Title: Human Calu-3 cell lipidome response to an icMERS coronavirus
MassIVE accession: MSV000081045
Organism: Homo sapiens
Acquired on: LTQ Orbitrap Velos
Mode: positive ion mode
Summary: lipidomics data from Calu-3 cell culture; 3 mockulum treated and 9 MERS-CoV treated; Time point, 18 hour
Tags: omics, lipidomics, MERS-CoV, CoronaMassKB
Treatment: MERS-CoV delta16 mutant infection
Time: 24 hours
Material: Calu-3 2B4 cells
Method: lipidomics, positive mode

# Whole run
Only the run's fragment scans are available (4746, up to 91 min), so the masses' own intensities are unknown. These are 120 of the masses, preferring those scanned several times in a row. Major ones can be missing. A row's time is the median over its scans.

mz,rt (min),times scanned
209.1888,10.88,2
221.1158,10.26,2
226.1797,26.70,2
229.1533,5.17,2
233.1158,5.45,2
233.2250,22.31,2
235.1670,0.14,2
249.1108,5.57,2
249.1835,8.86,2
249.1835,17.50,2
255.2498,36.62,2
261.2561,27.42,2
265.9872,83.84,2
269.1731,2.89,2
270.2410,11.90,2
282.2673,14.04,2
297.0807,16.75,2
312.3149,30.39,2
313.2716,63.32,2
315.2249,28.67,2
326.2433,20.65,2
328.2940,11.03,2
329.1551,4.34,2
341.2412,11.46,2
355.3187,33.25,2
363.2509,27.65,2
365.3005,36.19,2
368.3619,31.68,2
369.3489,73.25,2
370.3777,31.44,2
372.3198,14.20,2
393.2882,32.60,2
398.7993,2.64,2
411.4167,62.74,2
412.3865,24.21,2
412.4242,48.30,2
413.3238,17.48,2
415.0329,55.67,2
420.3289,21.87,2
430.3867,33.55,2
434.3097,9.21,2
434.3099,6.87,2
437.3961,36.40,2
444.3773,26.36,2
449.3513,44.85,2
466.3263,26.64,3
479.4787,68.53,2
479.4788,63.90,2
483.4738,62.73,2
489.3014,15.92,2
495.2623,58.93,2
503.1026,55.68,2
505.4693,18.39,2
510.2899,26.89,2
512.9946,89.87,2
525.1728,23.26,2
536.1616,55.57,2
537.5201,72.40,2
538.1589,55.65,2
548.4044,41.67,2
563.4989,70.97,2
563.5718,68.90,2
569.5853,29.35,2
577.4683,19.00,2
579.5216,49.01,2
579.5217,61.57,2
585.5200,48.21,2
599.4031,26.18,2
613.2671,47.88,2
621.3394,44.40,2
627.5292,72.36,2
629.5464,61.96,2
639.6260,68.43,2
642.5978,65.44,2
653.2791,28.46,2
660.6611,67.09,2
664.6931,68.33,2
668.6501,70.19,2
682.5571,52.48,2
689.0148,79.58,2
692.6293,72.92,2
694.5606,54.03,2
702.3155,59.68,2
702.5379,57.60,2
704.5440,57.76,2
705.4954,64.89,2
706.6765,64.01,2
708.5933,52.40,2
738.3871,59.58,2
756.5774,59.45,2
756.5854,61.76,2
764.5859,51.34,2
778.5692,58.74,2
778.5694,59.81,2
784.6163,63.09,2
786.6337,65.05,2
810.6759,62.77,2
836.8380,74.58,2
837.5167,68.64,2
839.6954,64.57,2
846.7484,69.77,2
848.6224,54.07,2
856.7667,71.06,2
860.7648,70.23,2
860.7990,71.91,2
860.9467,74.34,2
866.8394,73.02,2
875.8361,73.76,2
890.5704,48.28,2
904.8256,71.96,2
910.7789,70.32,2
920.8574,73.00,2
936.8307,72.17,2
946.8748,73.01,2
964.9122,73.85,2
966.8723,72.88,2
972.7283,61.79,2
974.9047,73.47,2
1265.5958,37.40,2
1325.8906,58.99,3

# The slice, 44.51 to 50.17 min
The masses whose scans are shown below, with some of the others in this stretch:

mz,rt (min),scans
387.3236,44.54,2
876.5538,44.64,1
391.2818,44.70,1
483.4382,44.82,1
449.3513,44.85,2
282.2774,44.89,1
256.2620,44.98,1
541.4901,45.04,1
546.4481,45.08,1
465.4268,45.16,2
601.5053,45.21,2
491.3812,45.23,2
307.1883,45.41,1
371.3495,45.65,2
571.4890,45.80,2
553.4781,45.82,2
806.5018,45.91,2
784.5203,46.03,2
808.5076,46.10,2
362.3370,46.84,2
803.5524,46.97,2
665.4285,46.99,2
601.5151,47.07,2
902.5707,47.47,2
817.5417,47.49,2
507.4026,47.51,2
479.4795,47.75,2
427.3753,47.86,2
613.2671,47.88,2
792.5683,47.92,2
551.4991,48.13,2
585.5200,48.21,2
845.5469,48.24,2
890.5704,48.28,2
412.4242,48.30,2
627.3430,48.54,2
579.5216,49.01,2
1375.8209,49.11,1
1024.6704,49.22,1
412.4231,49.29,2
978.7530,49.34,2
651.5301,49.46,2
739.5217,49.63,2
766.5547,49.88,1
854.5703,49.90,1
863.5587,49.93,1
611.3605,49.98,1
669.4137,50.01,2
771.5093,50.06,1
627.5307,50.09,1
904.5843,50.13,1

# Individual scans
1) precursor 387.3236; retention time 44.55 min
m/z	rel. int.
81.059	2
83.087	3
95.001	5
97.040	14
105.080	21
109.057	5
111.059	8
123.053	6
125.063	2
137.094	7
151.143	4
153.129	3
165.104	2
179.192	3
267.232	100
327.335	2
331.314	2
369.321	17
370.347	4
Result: Best ion formula, uncertain: C26H43O2+. (p = 0.53).
Peak assignments: m/z 267.232 C17H31O2+

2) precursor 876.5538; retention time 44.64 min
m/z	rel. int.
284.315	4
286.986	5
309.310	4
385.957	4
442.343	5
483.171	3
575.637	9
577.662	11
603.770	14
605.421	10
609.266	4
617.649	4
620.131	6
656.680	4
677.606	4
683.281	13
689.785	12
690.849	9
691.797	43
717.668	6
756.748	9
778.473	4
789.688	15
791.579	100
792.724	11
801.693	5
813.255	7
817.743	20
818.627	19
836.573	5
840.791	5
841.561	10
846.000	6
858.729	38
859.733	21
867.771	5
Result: Best ion formula, uncertain: C45H83NO13P+. Much of the strong signal is not assigned to this ion.

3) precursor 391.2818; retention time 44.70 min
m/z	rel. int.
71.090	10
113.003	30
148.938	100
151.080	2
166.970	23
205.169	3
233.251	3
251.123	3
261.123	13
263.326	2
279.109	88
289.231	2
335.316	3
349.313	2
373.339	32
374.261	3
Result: Best ion formula, uncertain: C24H39O4+. This scan alone may not settle the call. Much of the strong signal is not assigned to this ion.

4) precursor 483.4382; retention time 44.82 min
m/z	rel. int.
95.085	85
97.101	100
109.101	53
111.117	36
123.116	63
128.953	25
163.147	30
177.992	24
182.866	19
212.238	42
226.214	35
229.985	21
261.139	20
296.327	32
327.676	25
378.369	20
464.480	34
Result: Best ion formula, uncertain: C30H59O4+. (p = 0.55).
Peak assignments: m/z 95.085 C7H11+ | m/z 97.101 C7H13+ | m/z 109.101 C8H13+ | m/z 111.117 C8H15+ | m/z 123.116 C9H15+ | m/z 163.147 C12H19+
Possible structures for C30H58O4 [M+H]+ (probability): CCCCCCCCCCC(O)C1CCC(C2CCC(C(O)CCCCCCCCCC)O2)O1, p=0.12 | CCCCCCCCCCCCCCC(O)C1CCC(C2CCC(C(O)CCCCCC)O2)O1, p=0.04 | CCCCCCCCCCCCC(O)C1CCC(C2CCC(C(O)CCCCCCCC)O2)O1, p=0.04 | 29-methoxy-29-oxononacosanoic acid, COC(=O)CCCCCCCCCCCCCCCCCCCCCCCCCCCC(=O)O, p=0.03 | other, p=0.77

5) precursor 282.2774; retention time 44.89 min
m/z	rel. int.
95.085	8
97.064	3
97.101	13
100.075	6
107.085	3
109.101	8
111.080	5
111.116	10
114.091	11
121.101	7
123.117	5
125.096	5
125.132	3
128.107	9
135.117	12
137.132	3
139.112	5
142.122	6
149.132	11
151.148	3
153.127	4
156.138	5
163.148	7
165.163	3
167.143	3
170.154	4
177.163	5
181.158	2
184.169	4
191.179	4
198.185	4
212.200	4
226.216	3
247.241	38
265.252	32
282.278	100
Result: A weak lead: FA 18:1 amide, C18H35NO, [M+H]+. (p = 0.61).
Peak assignments: m/z 95.085 C7H11+ | m/z 97.064 C6H9O+ | m/z 97.101 C7H13+ | m/z 100.075 C5H10NO+ | m/z 107.085 C8H11+ | m/z 109.101 C8H13+ | m/z 111.080 C7H11O+ | m/z 111.116 C8H15+ | m/z 114.091 C6H12NO+ | m/z 121.101 C9H13+ | m/z 123.117 C9H15+ | m/z 125.096 C8H13O+ | m/z 125.132 C9H17+ | m/z 128.107 C7H14NO+ | m/z 135.117 C10H15+ | m/z 137.132 C10H17+ | m/z 139.112 C9H15O+ | m/z 142.122 C8H16NO+ | m/z 149.132 C11H17+ | m/z 151.148 C11H19+ | m/z 153.127 C10H17O+ | m/z 156.138 C9H18NO+ | m/z 165.163 C12H21+ | m/z 167.143 C11H19O+ | m/z 170.154 C10H20NO+ | m/z 181.158 C12H21O+ | m/z 184.169 C11H22NO+ (C7H14 lost) | m/z 198.185 C12H24NO+ (C6H12 lost) | m/z 212.200 C13H26NO+ (C5H10 lost) | m/z 226.216 C14H28NO+ (C4H8 lost) | m/z 247.241 C18H31+ (H2O + NH3 lost) | m/z 265.252 C18H33O+ (NH3 lost) | m/z 282.278 precursor

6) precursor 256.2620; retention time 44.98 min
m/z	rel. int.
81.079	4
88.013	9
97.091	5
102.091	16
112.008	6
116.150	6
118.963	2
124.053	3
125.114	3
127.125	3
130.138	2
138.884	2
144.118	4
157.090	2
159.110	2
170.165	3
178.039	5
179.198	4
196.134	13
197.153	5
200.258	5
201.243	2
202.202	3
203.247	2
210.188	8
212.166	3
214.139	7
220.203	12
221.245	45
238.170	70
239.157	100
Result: Best ion formula, uncertain: C16H34NO+. This scan alone may not settle the call. Much of the strong signal is not assigned to this ion.

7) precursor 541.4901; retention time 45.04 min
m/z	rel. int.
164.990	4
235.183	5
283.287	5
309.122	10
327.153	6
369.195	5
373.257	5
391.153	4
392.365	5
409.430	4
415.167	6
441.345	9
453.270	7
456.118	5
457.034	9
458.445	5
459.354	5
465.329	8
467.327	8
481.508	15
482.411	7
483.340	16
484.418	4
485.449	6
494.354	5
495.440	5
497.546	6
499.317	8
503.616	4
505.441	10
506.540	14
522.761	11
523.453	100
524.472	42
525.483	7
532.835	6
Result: Best ion formula, uncertain: C32H65N2O4+. This scan alone may not settle the call.

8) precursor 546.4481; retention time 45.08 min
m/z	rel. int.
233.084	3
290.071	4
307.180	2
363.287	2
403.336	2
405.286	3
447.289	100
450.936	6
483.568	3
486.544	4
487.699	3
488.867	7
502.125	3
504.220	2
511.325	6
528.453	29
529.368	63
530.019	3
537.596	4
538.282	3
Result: Best ion formula, uncertain: C34H60NO4+. This scan alone may not settle the call. Much of the strong signal is not assigned to this ion.

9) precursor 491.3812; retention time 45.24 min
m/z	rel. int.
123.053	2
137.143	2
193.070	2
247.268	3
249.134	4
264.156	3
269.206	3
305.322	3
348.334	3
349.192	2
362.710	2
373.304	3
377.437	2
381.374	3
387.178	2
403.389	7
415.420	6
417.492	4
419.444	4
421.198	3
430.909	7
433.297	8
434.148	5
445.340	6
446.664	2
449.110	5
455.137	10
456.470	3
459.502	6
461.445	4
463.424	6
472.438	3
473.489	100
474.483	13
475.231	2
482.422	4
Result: Best ion formula, uncertain: C29H51N2O4+. This scan alone may not settle the call.

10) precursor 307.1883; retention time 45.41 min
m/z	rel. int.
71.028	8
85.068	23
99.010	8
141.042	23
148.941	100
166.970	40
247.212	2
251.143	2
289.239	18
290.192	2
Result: Best ion formula, uncertain: C18H27O4+. Another ion of the same compound would help confirm this. Much of the strong signal is not assigned to this ion.

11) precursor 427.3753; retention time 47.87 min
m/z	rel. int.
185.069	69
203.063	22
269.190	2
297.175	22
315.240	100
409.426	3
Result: Composition C26H51O4+; not identified further. This scan alone may not settle the call. Much of the strong signal is not assigned to this ion.

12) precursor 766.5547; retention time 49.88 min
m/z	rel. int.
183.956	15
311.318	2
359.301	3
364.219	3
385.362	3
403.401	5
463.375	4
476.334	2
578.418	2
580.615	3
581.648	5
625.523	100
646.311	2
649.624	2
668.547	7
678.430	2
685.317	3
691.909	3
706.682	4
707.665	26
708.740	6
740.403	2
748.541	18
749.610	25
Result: Best ion formula, uncertain: C40H81NO10P+.

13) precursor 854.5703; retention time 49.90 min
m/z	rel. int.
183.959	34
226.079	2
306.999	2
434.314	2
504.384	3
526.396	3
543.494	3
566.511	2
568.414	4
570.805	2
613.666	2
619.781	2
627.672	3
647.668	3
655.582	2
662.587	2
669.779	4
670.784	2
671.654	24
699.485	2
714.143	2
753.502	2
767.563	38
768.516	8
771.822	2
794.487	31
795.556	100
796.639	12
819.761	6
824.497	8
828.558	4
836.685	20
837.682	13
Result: Best ion formula, uncertain: C43H85NO13P+. Another ion of the same compound would help confirm this.

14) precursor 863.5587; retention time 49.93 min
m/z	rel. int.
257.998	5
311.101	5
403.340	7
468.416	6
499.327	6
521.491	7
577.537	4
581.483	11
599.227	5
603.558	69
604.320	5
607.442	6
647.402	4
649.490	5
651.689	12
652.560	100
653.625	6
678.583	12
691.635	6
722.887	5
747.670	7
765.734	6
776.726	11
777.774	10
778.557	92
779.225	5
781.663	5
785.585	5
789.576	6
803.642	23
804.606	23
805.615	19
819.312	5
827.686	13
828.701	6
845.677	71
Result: Composition C45H84O13P+; not identified further. Another ion of the same compound would help confirm this.

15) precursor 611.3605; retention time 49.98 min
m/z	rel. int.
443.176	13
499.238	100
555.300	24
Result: Best ion formula, uncertain: C40H52O3P+. (p = 0.66). Class: Benzene and substituted derivatives.
Peak assignments: m/z 443.176 C28H28O3P+ | m/z 499.238 C32H36O3P+ | m/z 555.300 C36H44O3P+ (C4H8 lost)
Possible structures for C40H51O3P [M+H]+ (probability): CC(C)(C)c1ccc(OP(Oc2ccc(-c3ccccc3)cc2)Oc2ccc(C(C)(C)C)cc2C(C)(C)C)c(C(C)(C)C)c1 (in silico), p=0.10 | other, p=0.90

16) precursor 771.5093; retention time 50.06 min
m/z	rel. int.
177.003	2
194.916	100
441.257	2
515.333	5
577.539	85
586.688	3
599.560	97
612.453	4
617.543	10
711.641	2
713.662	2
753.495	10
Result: Best ion formula, uncertain: C40H77NaO10P+. Another ion of the same compound would help confirm this.

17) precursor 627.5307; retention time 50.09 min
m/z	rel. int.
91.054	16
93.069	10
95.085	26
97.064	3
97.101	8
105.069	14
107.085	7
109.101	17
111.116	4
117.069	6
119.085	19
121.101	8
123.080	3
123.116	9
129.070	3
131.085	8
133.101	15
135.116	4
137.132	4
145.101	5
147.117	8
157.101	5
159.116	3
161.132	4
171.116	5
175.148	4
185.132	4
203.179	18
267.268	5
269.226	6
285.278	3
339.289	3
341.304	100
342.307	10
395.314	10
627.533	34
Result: Best ion formula, uncertain: C41H71O4+.
Peak assignments: m/z 91.054 C7H7+ | m/z 93.069 C7H9+ | m/z 95.085 C7H11+ | m/z 97.101 C7H13+ | m/z 105.069 C8H9+ | m/z 107.085 C8H11+ | m/z 109.101 C8H13+ | m/z 111.116 C8H15+ | m/z 117.069 C9H9+ | m/z 119.085 C9H11+ | m/z 121.101 C9H13+ | m/z 123.116 C9H15+ | m/z 131.085 C10H11+ | m/z 133.101 C10H13+ | m/z 135.116 C10H15+ | m/z 137.132 C10H17+ | m/z 145.101 C11H13+ | m/z 147.117 C11H15+ | m/z 157.101 C12H13+ | m/z 161.132 C12H17+ | m/z 171.116 C13H15+ | m/z 175.148 C13H19+ | m/z 203.179 C15H23+ | m/z 267.268 C18H35O+ | m/z 269.226 C20H29+ | m/z 341.304 C21H41O3+ | m/z 395.314 C24H43O4+ | m/z 627.533 precursor

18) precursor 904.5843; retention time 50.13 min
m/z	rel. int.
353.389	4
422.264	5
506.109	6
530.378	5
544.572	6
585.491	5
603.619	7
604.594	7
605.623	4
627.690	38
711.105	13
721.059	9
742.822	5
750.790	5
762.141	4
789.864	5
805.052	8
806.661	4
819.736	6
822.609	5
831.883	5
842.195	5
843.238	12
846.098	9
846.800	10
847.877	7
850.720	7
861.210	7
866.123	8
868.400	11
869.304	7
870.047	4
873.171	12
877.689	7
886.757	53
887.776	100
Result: Best ion formula, uncertain: C47H87NO13P+. Much of the strong signal is not assigned to this ion.

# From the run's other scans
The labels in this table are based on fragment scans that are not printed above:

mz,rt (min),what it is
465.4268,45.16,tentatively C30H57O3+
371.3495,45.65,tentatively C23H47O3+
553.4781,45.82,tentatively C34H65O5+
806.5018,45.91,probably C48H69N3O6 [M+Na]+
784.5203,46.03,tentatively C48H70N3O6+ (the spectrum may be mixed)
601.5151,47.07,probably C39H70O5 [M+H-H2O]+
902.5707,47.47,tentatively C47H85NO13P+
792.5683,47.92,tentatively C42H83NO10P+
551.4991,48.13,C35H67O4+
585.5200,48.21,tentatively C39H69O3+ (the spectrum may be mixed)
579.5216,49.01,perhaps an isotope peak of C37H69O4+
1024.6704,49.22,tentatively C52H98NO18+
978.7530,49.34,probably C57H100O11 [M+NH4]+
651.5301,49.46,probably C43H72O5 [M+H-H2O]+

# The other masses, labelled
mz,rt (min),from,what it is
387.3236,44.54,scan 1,tentatively C26H43O2+
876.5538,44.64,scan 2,tentatively C45H83NO13P+ (the spectrum may be mixed)
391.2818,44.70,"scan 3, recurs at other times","tentatively C24H39O4+ (the spectrum may be mixed) (perhaps background, or a peak's tail)"
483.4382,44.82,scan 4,tentatively C30H59O4+
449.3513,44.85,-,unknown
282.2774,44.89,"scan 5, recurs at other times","tentatively FA 18:1 amide, C18H35NO [M+H]+, usually a lab contaminant (perhaps background, or a peak's tail)"
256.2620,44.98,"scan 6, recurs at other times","tentatively C16H34NO+ (the spectrum may be mixed) (perhaps background, or a peak's tail)"
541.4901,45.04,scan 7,tentatively C32H65N2O4+
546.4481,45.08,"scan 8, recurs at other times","tentatively C34H60NO4+ (the spectrum may be mixed) (perhaps background, or a peak's tail)"
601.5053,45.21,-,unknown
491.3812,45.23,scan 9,tentatively C29H51N2O4+
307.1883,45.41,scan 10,tentatively C18H27O4+ (the spectrum may be mixed)
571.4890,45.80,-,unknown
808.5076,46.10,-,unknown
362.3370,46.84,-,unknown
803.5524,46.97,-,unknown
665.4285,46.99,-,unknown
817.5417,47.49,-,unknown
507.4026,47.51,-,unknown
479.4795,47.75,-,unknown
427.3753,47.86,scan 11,probably C26H51O4+ (the spectrum may be mixed)
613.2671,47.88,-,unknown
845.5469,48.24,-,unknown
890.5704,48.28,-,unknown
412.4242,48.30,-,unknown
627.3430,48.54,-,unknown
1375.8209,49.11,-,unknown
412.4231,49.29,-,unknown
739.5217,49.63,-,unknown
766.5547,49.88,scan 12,tentatively C40H81NO10P+
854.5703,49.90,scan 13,tentatively C43H85NO13P+
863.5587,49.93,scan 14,probably C45H84O13P+
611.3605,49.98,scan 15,tentatively C40H52O3P+
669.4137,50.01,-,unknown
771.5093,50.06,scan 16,tentatively C40H77NaO10P+
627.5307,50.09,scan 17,tentatively C41H71O4+
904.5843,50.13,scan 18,tentatively C47H87NO13P+ (the spectrum may be mixed)